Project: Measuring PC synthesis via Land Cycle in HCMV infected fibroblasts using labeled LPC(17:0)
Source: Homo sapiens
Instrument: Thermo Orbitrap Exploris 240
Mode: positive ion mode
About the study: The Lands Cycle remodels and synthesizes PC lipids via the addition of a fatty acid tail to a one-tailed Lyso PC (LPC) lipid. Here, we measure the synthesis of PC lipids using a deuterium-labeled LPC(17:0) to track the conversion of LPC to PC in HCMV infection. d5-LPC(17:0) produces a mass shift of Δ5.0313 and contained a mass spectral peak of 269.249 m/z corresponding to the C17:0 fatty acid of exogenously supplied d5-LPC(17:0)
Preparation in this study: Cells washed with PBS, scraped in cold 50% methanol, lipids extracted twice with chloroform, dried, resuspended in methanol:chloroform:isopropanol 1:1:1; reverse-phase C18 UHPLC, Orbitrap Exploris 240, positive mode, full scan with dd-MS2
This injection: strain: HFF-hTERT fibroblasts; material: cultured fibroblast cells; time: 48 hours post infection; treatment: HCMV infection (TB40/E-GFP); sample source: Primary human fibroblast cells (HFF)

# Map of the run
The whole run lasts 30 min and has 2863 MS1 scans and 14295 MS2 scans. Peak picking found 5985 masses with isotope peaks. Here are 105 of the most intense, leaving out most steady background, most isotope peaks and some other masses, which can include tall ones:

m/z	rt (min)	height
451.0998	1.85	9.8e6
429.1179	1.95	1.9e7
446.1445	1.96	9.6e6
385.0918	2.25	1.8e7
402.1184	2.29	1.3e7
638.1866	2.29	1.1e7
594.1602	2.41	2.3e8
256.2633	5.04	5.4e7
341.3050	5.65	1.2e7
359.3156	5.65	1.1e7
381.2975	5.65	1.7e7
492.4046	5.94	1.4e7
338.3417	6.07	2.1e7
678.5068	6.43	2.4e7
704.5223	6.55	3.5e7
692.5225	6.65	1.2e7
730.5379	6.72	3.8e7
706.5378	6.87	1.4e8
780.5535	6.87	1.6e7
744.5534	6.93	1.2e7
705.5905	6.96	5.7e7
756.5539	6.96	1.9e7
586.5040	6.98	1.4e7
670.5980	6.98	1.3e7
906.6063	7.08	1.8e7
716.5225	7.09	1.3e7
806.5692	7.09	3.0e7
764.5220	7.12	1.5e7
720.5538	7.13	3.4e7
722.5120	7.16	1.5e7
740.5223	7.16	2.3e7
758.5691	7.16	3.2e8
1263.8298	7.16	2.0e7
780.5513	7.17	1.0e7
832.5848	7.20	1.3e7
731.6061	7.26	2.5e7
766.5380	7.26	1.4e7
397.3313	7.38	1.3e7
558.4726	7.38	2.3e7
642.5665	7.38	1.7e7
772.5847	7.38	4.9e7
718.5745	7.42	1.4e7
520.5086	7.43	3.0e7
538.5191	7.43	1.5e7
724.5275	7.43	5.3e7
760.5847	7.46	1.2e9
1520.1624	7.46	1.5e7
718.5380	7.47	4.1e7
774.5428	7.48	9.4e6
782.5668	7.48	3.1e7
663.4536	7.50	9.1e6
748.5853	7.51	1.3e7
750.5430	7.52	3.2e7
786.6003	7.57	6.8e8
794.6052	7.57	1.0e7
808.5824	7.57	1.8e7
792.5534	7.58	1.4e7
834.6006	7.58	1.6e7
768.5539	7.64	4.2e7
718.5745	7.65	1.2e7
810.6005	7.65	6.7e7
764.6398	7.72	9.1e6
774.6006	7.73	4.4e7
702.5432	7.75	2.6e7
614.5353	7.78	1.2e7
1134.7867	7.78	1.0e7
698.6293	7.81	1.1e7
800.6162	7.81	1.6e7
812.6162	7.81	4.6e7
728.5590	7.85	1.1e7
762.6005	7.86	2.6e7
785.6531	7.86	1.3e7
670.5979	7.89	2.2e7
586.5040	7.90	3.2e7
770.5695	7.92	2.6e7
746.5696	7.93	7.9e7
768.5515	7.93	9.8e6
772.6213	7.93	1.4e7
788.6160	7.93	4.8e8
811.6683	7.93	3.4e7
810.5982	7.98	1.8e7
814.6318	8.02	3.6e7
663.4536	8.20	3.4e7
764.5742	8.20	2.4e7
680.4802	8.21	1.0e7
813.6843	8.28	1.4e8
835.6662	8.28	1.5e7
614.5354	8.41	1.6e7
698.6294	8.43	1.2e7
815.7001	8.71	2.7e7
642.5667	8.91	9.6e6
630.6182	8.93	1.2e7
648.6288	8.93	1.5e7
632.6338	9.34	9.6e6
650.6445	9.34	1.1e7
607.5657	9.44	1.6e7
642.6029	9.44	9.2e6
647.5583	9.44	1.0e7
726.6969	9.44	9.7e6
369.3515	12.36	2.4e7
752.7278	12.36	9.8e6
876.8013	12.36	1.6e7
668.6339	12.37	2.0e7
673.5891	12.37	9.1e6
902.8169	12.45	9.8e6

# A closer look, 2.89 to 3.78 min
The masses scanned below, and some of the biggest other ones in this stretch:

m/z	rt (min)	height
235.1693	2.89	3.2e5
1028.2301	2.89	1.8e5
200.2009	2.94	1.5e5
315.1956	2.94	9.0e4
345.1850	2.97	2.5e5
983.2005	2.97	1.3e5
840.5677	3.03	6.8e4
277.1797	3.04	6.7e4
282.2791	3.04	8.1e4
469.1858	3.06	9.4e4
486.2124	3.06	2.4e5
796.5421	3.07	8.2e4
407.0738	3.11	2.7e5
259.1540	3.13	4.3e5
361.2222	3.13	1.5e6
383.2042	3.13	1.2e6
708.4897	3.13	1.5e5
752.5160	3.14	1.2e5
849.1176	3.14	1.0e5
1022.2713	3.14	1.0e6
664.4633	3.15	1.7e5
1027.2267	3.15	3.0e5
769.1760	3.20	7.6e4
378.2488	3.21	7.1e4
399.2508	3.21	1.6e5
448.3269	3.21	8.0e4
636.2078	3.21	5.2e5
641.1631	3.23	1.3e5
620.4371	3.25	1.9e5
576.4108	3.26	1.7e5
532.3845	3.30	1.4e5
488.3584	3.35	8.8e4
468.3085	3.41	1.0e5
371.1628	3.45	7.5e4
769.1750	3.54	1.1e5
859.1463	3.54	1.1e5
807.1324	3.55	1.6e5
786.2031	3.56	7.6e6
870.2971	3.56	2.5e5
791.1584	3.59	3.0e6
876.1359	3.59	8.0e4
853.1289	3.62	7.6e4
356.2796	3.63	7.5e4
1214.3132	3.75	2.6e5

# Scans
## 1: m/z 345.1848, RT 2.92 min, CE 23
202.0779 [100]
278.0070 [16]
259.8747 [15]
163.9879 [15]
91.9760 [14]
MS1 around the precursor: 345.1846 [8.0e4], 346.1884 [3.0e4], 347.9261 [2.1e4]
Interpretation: Candidate ion formulas, none certain: C24H25O2+, score 0.52. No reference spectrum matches.

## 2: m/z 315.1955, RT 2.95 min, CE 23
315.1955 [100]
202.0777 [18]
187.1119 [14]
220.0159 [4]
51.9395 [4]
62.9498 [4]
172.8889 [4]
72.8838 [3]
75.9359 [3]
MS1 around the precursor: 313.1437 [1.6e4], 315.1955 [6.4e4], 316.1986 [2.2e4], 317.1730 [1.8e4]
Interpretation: Best ion formula, uncertain: C20H27O3+. A better scan would help confirm this.

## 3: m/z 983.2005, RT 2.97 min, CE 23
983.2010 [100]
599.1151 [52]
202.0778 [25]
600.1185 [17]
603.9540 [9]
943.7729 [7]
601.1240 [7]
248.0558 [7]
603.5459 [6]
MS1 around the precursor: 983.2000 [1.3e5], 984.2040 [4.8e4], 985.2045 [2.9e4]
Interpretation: [M+Na]+ of C50H40O20, probably O=C1OCCOC(=O)c2ccc(cc2)C(=O)OCCOC(=O)c2ccc(cc2)C(=O)OCCOC(=O)c2ccc(cc2)C(=O)OCCOC(=O)c2ccc(cc2)C(=O)OCCOC(=O)c2ccc1cc2. This ion alone may not settle the call. Estimated probability 0.75.
Assigned peaks:
- 202.0778: C16H10+•
- 599.1151: C30H24NaO12+
- 983.2010: precursor

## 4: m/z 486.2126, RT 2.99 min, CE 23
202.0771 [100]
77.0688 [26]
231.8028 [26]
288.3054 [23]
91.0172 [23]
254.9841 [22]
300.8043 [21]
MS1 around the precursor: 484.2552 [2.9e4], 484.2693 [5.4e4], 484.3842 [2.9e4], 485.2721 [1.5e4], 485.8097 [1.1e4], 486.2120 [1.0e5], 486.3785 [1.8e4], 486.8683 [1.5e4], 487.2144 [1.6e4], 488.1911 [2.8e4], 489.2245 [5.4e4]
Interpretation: Best ion formula, uncertain: C26H32NO8+. This ion alone may not settle the call. Estimated probability 0.81.
Assigned peaks:
- 202.0771: C16H10+•

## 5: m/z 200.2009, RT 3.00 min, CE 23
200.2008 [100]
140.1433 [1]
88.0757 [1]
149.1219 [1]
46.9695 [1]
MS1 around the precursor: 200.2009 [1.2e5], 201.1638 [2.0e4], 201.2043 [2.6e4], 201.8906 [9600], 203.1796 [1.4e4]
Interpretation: C12H26NO+; most likely C12H25NO as [M+H]+. No structure assigned. Estimated probability 0.83.
Assigned peaks:
- 88.0757: C4H10NO+
- 140.1433: C9H18N+ loss of C3H8O
- 200.2008: precursor
Chance of each structure for C12H25NO [M+H]+:
- 0.35 Dodecanamide, CCCCCCCCCCCC(N)=O
- 0.65 other

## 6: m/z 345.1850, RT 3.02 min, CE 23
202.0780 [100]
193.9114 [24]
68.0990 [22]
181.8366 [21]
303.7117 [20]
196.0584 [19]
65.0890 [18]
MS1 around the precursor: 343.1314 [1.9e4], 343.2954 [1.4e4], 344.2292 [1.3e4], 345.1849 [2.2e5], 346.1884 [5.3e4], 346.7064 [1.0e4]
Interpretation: Candidate ion formulas, none certain: C24H25O2+, score 0.16. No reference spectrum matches.

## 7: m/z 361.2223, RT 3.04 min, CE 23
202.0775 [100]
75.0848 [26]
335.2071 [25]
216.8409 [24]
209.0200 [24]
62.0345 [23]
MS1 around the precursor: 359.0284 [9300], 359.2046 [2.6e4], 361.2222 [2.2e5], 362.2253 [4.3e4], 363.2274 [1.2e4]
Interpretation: Best ion formula, uncertain: C18H33O7+. This ion alone may not settle the call. Some main peaks are unassigned, so the spectrum may be mixed.

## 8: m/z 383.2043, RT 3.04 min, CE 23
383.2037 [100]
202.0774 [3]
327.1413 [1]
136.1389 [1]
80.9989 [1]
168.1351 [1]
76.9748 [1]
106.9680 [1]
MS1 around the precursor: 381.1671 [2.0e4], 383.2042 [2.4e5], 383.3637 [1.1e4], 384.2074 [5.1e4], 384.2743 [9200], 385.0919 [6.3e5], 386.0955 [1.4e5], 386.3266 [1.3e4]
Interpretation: Comes out with scan 7, and the two masses fit one molecule, C18H32O7, as [M+H]+ there and [M+Na]+ here. So this ion is probably C18H32NaO7+.

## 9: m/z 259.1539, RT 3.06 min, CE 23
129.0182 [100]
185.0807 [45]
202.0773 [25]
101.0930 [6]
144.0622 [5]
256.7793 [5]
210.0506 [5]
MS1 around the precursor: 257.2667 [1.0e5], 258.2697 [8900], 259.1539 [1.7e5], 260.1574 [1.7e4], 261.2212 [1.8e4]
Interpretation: C13H23O5+; most likely C13H22O5 as [M+H]+. No structure assigned. A better scan would help confirm this. Estimated probability 0.86.
Assigned peaks:
- 129.0182: C5H5O4+
- 185.0807: C9H13O4+ loss of C4H10O
Chance of each structure for C13H22O5 [M+H]+:
- 0.07 dibutyl 3-oxopentanedioate, CCCCOC(=O)CC(=O)CC(=O)OCCCC
- 0.04 dibutyl 2-acetylpropanedioate, CCCCOC(=O)C(C(C)=O)C(=O)OCCCC
- 0.89 other

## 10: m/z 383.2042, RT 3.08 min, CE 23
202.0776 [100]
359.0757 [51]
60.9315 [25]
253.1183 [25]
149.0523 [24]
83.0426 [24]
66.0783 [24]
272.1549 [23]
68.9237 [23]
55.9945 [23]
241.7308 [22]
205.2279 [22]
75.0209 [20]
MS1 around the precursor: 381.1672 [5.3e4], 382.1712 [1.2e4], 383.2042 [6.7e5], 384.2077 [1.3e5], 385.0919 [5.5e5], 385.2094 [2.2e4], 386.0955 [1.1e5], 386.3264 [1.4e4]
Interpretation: Appears at about the same time as scan 7, and together they fit one molecule, C18H32O7, as [M+H]+ there and [M+Na]+ here. That would make the ion C18H32NaO7+.

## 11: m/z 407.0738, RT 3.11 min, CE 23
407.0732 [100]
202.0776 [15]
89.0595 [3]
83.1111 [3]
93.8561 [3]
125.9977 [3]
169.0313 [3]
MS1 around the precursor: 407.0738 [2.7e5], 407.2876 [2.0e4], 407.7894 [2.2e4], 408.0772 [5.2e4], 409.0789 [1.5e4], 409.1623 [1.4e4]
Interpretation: Best ion formula, uncertain: C20H16NaO8+. Estimated probability 0.52.
Assigned peaks:
- 89.0595: C4H9O2+
- 202.0776: C16H10+•
- 407.0732: precursor

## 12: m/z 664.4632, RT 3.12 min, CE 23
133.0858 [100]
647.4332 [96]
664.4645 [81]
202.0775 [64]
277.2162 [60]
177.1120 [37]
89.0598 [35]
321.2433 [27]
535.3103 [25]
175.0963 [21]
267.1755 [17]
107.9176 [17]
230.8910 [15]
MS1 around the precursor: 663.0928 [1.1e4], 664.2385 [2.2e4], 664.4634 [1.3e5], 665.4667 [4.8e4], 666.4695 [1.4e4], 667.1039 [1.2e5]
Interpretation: C34H66NO11+; most likely C34H62O11 as [M+NH4]+. No structure assigned. Estimated probability 0.94. Likely class: Benzene and substituted derivatives.
Assigned peaks:
- 89.0598: C4H9O2+
- 133.0858: C6H13O3+
- 175.0963: C8H15O4+
- 177.1120: C8H17O4+
- 202.0775: C16H10+•
- 277.2162: C18H29O2+
- 321.2433: C20H33O3+
- 535.3103: C26H47O11+
- 664.4645: precursor
Chance of each structure for C34H62O11 [M+NH4]+:
- 0.50 Oxtoxynol-10, CC(C)(C)CC(C)(C)c1ccc(OCCOCCOCCOCCOCCOCCOCCOCCOCCOCCO)cc1
- 0.04 CCCCCC(C)(C)c1ccc(OCCOCCOCCOCCOCCOCCOCCOCCOCCOCCO)cc1
- 0.46 other

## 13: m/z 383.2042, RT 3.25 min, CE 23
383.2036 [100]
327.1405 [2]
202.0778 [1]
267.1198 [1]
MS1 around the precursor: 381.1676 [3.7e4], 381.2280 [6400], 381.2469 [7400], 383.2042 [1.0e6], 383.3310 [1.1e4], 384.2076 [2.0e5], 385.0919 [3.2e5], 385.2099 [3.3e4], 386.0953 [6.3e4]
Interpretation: This mass peaks at the same time as that of scan 7, and together they fit one molecule, C18H32O7, as [M+H]+ there and [M+Na]+ here. Tributyl citrate, CCCCOC(=O)CC(O)(CC(=O)OCCCC)C(=O)OCCCC; C18H32O7, [M+Na]+. No standard was run. Estimated probability 0.96.
Assigned peaks:
- 267.1198: C12H20NaO5+
- 327.1405: C14H24NaO7+ loss of C4H8
- 383.2036: precursor
Chance of each structure for C18H32O7 [M+Na]+:
- 0.96 Tributyl citrate, CCCCOC(=O)CC(O)(CC(=O)OCCCC)C(=O)OCCCC
- 0.04 other

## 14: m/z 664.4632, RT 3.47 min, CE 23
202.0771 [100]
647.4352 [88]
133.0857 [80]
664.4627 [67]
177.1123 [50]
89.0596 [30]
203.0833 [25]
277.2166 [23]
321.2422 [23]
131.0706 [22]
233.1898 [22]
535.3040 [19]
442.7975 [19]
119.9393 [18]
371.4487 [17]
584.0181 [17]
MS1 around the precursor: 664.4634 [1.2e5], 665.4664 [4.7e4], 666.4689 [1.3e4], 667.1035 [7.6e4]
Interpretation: C34H66NO11+; most likely C34H62O11 as [M+NH4]+. No structure assigned. Estimated probability 0.93. Likely class: Benzene and substituted derivatives.
Assigned peaks:
- 89.0596: C4H9O2+
- 131.0706: C6H11O3+
- 133.0857: C6H13O3+
- 177.1123: C8H17O4+
- 202.0771: C16H10+•
- 233.1898: C16H25O+
- 277.2166: C18H29O2+
- 321.2422: C20H33O3+
- 647.4352: C34H63O11+ loss of NH3
- 664.4627: precursor
Chance of each structure for C34H62O11 [M+NH4]+:
- 0.50 Oxtoxynol-10, CC(C)(C)CC(C)(C)c1ccc(OCCOCCOCCOCCOCCOCCOCCOCCOCCOCCO)cc1
- 0.04 CCCCCC(C)(C)c1ccc(OCCOCCOCCOCCOCCOCCOCCOCCOCCOCCO)cc1
- 0.46 other

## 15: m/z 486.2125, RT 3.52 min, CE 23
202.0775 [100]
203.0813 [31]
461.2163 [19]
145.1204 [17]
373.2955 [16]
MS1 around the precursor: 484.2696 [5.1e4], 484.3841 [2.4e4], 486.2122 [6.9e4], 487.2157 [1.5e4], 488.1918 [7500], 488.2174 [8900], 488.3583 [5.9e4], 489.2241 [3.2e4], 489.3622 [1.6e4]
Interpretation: Best ion formula, uncertain: C26H32NO8+. This ion alone may not settle the call. Estimated probability 0.81.
Assigned peaks:
- 202.0775: C16H10+•

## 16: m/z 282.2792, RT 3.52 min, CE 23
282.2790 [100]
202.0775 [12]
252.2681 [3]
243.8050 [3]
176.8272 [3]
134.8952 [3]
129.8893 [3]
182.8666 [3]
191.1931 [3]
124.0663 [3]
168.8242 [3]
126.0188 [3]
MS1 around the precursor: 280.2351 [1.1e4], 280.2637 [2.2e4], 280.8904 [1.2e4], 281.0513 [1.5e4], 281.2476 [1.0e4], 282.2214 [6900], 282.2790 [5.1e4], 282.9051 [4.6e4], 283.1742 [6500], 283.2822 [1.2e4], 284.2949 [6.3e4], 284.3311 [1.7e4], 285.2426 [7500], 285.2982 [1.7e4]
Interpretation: Best ion formula, uncertain: C18H36NO+. A better scan would help confirm this. The spectrum may be mixed.

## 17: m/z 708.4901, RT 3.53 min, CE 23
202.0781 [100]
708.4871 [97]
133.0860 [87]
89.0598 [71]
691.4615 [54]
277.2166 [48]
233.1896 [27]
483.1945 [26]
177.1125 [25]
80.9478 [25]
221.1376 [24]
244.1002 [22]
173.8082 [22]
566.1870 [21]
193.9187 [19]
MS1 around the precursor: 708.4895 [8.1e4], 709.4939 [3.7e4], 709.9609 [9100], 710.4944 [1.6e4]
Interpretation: C36H70NO12+; most likely C36H66O12 as [M+NH4]+. No structure assigned. A better scan would help confirm this. Estimated probability 0.91.
Assigned peaks:
- 89.0598: C4H9O2+
- 133.0860: C6H13O3+
- 177.1125: C8H17O4+
- 202.0781: C16H10+•
- 221.1376: C10H21O5+
- 233.1896: C16H25O+
- 277.2166: C18H29O2+
- 691.4615: C36H67O12+ loss of NH3
- 708.4871: precursor
Chance of each structure for C36H66O12 [M+NH4]+:
- 0.46 Octoxynol-11, CC(C)(C)CC(C)(C)c1ccc(OCCOCCOCCOCCOCCOCCOCCOCCOCCOCCOCCO)cc1
- 0.10 CCCCCCCCc1ccc(OCCOCCOCCOCCOCCOCCOCCOCCOCCOCCOCCO)cc1
- 0.44 other

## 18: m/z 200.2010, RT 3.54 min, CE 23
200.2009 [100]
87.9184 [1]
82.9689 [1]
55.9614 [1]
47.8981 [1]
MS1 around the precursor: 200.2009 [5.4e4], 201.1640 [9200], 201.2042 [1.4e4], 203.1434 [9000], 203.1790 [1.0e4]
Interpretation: Best ion formula, uncertain: C12H26NO+.

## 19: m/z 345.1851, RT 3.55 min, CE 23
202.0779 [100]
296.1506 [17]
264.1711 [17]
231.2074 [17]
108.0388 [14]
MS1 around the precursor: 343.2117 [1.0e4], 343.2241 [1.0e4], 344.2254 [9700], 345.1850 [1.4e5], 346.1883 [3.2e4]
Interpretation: C24H25O2+; most likely C24H24O2 as [M+H]+. No structure assigned. A better scan would help confirm this. Estimated probability 0.74.
Assigned peaks:
- 202.0779: C16H10+•

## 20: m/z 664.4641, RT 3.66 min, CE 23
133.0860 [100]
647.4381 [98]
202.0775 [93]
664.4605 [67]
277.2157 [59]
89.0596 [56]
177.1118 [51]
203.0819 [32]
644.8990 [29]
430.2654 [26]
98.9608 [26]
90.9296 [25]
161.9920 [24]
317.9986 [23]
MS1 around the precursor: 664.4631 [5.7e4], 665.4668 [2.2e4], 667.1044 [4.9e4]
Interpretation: Ion formula C34H66NO11+; adduct and structure open. Estimated probability 0.95.
Assigned peaks:
- 89.0596: C4H9O2+
- 133.0860: C6H13O3+
- 177.1118: C8H17O4+
- 202.0775: C16H10+•
- 277.2157: C18H29O2+
- 430.2654: C18H40NO10+
- 647.4381: C34H63O11+ loss of NH3
- 664.4605: precursor

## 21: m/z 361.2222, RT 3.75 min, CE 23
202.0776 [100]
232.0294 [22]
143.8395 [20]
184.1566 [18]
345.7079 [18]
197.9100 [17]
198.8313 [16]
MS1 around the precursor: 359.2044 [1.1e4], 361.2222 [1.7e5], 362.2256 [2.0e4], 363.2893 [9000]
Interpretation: This mass peaks at the same time as that of scan 13, and together they fit one molecule, C18H32O7, as [M+Na]+ there and [M+H]+ here. So this ion is probably C18H33O7+.

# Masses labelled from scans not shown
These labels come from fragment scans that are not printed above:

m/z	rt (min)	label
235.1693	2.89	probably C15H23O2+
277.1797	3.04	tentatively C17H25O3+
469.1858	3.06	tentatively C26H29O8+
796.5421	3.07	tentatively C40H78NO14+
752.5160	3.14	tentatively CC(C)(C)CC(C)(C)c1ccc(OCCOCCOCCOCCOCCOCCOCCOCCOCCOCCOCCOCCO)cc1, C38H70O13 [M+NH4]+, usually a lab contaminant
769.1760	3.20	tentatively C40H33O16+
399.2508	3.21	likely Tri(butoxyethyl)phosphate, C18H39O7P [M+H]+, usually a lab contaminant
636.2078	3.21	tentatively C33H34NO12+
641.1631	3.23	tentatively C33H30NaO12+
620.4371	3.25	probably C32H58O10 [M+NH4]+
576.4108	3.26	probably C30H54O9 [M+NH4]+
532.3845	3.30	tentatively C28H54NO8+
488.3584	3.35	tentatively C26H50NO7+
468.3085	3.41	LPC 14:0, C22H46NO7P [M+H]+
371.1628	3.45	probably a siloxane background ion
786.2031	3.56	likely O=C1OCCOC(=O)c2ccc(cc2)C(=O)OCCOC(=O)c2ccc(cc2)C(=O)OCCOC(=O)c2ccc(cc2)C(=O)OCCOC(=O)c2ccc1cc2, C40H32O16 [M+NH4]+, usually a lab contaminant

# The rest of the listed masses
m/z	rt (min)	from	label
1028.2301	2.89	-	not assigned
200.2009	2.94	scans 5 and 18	probably C12H25NO [M+H]+
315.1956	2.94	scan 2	tentatively C20H27O3+
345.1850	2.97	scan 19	probably C24H24O2 [M+H]+
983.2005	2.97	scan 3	likely O=C1OCCOC(=O)c2ccc(cc2)C(=O)OCCOC(=O)c2ccc(cc2)C(=O)OCCOC(=O)c2ccc(cc2)C(=O)OCCOC(=O)c2ccc(cc2)C(=O)OCCOC(=O)c2ccc1cc2, C50H40O20 [M+Na]+, usually a lab contaminant
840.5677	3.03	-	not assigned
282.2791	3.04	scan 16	tentatively C18H36NO+ (the spectrum may be mixed)
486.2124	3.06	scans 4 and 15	tentatively C26H32NO8+
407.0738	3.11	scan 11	tentatively C20H16NaO8+
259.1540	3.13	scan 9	probably C13H22O5 [M+H]+
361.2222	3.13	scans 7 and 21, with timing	probably [M+H]+ of the molecule that gives 383.2042 (Tributyl citrate), usually a lab contaminant
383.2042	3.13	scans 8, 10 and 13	Tributyl citrate, C18H32O7 [M+Na]+, usually a lab contaminant
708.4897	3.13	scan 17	probably C36H66O12 [M+NH4]+
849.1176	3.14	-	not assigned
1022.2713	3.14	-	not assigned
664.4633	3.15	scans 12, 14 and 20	probably C34H62O11 [M+NH4]+
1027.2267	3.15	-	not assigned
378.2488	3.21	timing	probably [M+NH4]+ of the molecule that gives 383.2042 (Tributyl citrate), usually a lab contaminant
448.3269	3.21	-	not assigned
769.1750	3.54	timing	probably [M+H]+ of the molecule that gives 786.2031 (C40H32O16), usually a lab contaminant
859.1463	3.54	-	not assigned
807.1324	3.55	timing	probably [M+K]+ of the molecule that gives 786.2031 (C40H32O16), usually a lab contaminant
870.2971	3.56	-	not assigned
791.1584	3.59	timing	probably [M+Na]+ of the molecule that gives 786.2031 (C40H32O16), usually a lab contaminant
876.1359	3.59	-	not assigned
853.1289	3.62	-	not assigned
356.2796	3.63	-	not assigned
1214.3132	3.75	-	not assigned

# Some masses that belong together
- At 3.13 min, 3 masses probably come from one molecule, Tributyl citrate (C18H32O7), usually a lab contaminant: 383.2042 [M+Na]+, 361.2222 [M+H]+ and 378.2488 [M+NH4]+.
- At 3.56 min, 4 masses probably come from one molecule, likely O=C1OCCOC(=O)c2ccc(cc2)C(=O)OCCOC(=O)c2ccc(cc2)C(=O)OCCOC(=O)c2ccc(cc2)C(=O)OCCOC(=O)c2ccc1cc2 (C40H32O16), usually a lab contaminant: 786.2031 [M+NH4]+, 769.1750 [M+H]+, 791.1584 [M+Na]+ and 807.1324 [M+K]+.